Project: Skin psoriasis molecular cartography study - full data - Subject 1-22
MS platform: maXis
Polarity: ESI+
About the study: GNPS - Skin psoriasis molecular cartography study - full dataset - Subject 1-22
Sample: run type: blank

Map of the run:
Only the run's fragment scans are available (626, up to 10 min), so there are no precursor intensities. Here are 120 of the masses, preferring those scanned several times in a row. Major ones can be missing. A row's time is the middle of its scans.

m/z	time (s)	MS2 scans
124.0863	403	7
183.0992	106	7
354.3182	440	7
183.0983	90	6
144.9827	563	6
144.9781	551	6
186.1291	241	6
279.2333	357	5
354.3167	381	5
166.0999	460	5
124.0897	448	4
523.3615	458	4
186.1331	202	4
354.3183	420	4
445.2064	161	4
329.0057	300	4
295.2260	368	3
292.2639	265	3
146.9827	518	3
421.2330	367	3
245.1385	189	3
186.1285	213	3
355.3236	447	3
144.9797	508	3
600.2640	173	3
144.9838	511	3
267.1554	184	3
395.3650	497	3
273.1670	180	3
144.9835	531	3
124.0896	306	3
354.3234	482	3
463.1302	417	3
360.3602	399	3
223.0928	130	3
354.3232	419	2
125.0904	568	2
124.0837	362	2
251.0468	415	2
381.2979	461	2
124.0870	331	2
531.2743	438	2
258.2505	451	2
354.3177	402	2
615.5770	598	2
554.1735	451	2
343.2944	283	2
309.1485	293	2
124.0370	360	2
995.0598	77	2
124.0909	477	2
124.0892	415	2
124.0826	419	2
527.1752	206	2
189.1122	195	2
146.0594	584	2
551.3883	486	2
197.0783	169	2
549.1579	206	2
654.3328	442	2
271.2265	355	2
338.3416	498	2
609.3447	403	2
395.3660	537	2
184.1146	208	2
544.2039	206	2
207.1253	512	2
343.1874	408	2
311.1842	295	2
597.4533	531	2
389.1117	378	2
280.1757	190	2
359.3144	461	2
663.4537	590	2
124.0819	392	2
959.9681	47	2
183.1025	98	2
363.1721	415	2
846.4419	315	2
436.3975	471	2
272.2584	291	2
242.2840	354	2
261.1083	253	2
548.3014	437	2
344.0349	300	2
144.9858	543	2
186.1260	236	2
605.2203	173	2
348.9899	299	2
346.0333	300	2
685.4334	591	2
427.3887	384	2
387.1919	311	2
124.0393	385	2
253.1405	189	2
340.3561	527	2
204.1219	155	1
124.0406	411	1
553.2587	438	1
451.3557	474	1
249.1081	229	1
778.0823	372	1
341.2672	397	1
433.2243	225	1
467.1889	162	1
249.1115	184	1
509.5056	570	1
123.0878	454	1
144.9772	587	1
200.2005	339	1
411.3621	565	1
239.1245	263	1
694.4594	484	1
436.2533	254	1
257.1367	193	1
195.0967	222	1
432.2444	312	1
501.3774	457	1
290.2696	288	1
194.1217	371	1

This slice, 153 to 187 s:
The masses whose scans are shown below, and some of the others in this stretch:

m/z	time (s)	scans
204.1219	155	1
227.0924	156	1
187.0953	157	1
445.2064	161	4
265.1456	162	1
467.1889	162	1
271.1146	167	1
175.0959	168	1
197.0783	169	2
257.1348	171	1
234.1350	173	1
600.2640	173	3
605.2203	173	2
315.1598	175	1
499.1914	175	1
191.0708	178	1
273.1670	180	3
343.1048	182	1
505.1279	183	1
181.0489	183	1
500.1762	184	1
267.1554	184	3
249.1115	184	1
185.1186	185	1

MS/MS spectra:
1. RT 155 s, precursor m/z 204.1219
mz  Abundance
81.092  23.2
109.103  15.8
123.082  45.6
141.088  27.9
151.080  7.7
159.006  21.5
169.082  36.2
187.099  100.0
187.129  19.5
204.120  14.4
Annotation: Composition C9H18NO4+; not identified further. This scan alone may not settle the call.

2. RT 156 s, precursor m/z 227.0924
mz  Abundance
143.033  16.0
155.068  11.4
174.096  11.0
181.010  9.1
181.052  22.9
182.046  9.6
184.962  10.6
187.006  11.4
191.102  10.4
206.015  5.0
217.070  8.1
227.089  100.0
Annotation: Composition C11H15O5+; not identified further. This scan alone may not settle the call.

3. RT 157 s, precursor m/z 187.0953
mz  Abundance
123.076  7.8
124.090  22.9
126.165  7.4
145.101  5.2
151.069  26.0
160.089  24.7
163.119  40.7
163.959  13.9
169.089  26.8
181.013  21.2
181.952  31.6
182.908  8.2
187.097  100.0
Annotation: Best ion formula, uncertain: C9H15O4+. This scan alone may not settle the call.

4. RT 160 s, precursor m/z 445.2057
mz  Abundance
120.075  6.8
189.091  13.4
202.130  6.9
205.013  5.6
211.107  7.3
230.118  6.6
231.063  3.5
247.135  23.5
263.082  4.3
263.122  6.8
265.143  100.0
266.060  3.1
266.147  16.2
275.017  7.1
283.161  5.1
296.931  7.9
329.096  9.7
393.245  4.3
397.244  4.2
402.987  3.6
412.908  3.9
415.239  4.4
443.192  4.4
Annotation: Likely formula C21H32O10 ([M+H]+, ion C21H33O10+). Confidence 0.77.
Fragment ions: 189.091 = C12H13O2+; 265.143 = C15H21O4+
Chance of each structure for C21H32O10 [M+H]+: dihydrophaseic acid 4-O-glucoside, CC(C=CC1(O)C2(C)COC1(C)CC(OC1OC(CO)C(O)C(O)C1O)C2)=CC(=O)O 31%; not listed 69%

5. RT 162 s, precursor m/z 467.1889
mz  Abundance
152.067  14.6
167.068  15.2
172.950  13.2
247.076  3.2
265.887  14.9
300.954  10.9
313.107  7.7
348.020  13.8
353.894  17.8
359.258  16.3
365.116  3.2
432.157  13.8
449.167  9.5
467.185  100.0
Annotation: Comes out with scan 4, and together they fit one molecule, C21H32O10, as [M+H]+ there and [M+Na]+ here. So this ion is probably C21H32NaO10+.

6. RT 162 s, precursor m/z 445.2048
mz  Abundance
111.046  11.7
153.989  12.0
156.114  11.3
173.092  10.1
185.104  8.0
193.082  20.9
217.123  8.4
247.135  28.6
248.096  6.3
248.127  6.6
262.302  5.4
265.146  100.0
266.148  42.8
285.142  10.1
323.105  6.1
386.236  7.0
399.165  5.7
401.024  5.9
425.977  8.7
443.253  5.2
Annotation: Composition C21H33O10+; not identified further. This scan alone may not settle the call.

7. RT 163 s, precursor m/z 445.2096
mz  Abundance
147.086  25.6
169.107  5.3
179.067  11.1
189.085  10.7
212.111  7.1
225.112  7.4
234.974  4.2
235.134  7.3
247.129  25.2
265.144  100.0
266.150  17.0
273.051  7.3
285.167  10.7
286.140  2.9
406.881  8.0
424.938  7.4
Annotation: Likely formula C21H32O10 ([M+H]+, ion C21H33O10+). This scan alone may not settle the call. Confidence 0.87.
Fragment ions: 225.112 = C12H17O4+; 235.134 = C14H19O3+; 265.144 = C15H21O4+; 285.167 = C15H25O5+

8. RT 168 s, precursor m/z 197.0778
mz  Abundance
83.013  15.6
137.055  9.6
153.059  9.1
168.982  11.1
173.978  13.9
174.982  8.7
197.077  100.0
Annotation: Best ion formula, uncertain: C8H14NaO4+. This scan alone may not settle the call.

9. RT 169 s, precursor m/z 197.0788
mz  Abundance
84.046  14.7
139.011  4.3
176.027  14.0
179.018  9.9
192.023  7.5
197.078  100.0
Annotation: Best ion formula, uncertain: C8H14NaO4+. This scan alone may not settle the call.

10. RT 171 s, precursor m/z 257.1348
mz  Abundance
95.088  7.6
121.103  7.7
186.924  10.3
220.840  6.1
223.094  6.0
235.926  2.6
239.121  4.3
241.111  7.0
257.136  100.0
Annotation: Best ion formula, uncertain: C11H22NaO5+. This ion alone may not settle the call.

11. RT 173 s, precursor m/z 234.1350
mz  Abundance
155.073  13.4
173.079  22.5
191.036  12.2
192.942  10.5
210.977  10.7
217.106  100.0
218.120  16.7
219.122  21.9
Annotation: Likely Lactone G (AA-DEG), O=C1CCCCC(=O)OCCOCCO1 (C10H16O5, [M+NH4]+). Confidence 0.87.
Fragment ions: 173.079 = C8H13O4+ (C2H7NO lost); 217.106 = C10H17O5+ (NH3 lost)
Chance of each structure for C10H16O5 [M+NH4]+: Lactone G (AA-DEG), O=C1CCCCC(=O)OCCOCCO1 87%; not listed 13%

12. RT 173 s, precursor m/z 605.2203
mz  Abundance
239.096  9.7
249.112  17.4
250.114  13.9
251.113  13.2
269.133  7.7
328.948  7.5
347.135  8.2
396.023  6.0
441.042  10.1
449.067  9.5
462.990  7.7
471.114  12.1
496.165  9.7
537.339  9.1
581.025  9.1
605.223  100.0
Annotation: Best ion formula, uncertain: C28H38NaO13+. This scan alone may not settle the call.

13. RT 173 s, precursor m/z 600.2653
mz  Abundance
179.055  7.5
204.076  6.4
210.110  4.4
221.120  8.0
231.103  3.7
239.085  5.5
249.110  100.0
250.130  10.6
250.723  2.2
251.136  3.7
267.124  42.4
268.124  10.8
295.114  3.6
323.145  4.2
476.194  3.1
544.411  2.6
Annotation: [M+NH4]+ of C28H38O13; a weak lead is Lyoniresinol 9'-glucoside, COc1cc(C2c3c(cc(OC)c(O)c3OC)CC(CO)C2COC2OC(CO)C(O)C(O)C2O)cc(OC)c1O or something close to it.

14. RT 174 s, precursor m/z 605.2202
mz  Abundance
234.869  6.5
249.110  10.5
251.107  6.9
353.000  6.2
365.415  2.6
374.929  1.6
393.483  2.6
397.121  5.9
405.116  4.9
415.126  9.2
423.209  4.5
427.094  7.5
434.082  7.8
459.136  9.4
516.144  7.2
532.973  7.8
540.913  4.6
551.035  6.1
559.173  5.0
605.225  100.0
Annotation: Elutes with scan 13, and together they fit one molecule, C28H38O13, as [M+NH4]+ there and [M+Na]+ here. That would make the ion C28H38NaO13+.

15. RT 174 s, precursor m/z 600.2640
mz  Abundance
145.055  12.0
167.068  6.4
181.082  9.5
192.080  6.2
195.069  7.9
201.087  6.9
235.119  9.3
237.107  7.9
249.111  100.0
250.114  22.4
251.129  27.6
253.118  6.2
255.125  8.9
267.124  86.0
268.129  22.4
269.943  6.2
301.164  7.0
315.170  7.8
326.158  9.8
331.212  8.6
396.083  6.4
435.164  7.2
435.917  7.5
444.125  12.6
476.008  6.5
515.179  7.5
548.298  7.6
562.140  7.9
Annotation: [M+NH4]+ of C28H38O13; a weak lead is Lyoniresinol 9'-glucoside, COc1cc(C2c3c(cc(OC)c(O)c3OC)CC(CO)C2COC2OC(CO)C(O)C(O)C2O)cc(OC)c1O or something close to it. Confidence 0.66.
Fragment ions: 192.080 = C14H10N+; 235.119 = C10H19O6+; 249.111 = C14H17O4+; 251.129 = C14H19O4+; 267.124 = C14H19O5+; 301.164 = C15H25O6+; 326.158 = C16H24NO6+; 331.212 = C17H31O6+; 435.164 = C22H27O9+; 444.125 = C19H24O12+•

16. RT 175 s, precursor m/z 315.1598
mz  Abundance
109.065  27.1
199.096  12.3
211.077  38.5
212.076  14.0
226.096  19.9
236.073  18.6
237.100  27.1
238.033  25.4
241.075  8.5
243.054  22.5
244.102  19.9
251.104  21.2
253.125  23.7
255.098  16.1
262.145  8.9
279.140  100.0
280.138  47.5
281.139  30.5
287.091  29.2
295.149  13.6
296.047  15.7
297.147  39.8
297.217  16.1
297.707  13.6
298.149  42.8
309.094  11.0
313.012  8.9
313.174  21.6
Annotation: Best ion formula, uncertain: C19H23O4+. Some main peaks are unassigned, so the spectrum may be mixed.

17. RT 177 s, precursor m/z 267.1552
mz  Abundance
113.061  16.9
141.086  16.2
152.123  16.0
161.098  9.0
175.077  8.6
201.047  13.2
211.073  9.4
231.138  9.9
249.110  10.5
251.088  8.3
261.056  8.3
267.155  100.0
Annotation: Composition C13H24NaO4+; not identified further. This scan alone may not settle the call.

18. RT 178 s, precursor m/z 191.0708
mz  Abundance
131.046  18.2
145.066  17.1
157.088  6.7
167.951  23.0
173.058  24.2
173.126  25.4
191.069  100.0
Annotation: Best ion formula, uncertain: C11H11O3+. This scan alone may not settle the call.

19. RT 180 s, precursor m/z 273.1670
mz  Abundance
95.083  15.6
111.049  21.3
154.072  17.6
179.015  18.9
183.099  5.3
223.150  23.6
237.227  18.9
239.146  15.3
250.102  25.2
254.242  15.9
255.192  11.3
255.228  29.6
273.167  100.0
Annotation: Composition C12H26NaO5+; not identified further. This ion alone may not settle the call. Some main peaks are unassigned, so the spectrum may be mixed.

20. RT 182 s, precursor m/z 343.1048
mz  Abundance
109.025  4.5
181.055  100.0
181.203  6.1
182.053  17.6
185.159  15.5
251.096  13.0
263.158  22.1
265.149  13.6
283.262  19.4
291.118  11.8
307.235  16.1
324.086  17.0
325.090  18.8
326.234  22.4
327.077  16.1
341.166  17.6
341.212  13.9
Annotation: Best ion formula, uncertain: C15H19O9+. This scan alone may not settle the call. Some main peaks are unassigned, so the spectrum may be mixed.

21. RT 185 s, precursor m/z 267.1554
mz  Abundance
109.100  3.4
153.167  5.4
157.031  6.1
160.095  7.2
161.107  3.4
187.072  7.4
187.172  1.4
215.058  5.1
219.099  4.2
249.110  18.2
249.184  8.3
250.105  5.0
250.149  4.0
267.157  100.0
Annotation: Best ion formula, uncertain: C13H24NaO4+. This scan alone may not settle the call.

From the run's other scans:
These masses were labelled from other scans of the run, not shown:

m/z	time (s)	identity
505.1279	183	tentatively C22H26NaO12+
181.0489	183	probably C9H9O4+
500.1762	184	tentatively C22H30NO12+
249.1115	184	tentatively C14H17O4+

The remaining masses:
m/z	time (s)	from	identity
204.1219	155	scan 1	probably C9H18NO4+
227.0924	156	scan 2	probably C11H15O5+
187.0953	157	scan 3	tentatively C9H15O4+
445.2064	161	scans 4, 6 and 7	probably C21H32O10 [M+H]+
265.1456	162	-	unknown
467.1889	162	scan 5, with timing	probably [M+Na]+ of the molecule that gives 445.2064 (C21H32O10)
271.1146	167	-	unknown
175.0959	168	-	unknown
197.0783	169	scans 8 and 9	tentatively C8H14NaO4+
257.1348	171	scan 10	tentatively C11H22NaO5+
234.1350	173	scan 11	likely Lactone G (AA-DEG), C10H16O5 [M+NH4]+, usually a lab contaminant
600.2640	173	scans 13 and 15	tentatively Lyoniresinol 9'-glucoside or an isomer, C28H38O13 [M+NH4]+
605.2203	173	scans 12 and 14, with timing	probably [M+Na]+ of the molecule that gives 600.2640 (tentatively Lyoniresinol 9'-glucoside or an isomer)
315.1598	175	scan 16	tentatively C19H23O4+ (the spectrum may be mixed)
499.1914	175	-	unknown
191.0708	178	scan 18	tentatively C11H11O3+
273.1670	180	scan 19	probably C12H26NaO5+ (the spectrum may be mixed)
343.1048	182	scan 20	tentatively C15H19O9+ (the spectrum may be mixed)
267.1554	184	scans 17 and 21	probably C13H24NaO4+
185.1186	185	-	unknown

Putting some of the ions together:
- At 161 s, 2 masses probably come from one molecule, C21H32O10: 445.2064 [M+H]+ and 467.1889 [M+Na]+.
- At 173 s, 2 masses probably come from one molecule, tentatively Lyoniresinol 9'-glucoside or an isomer (C28H38O13): 600.2640 [M+NH4]+ and 605.2203 [M+Na]+.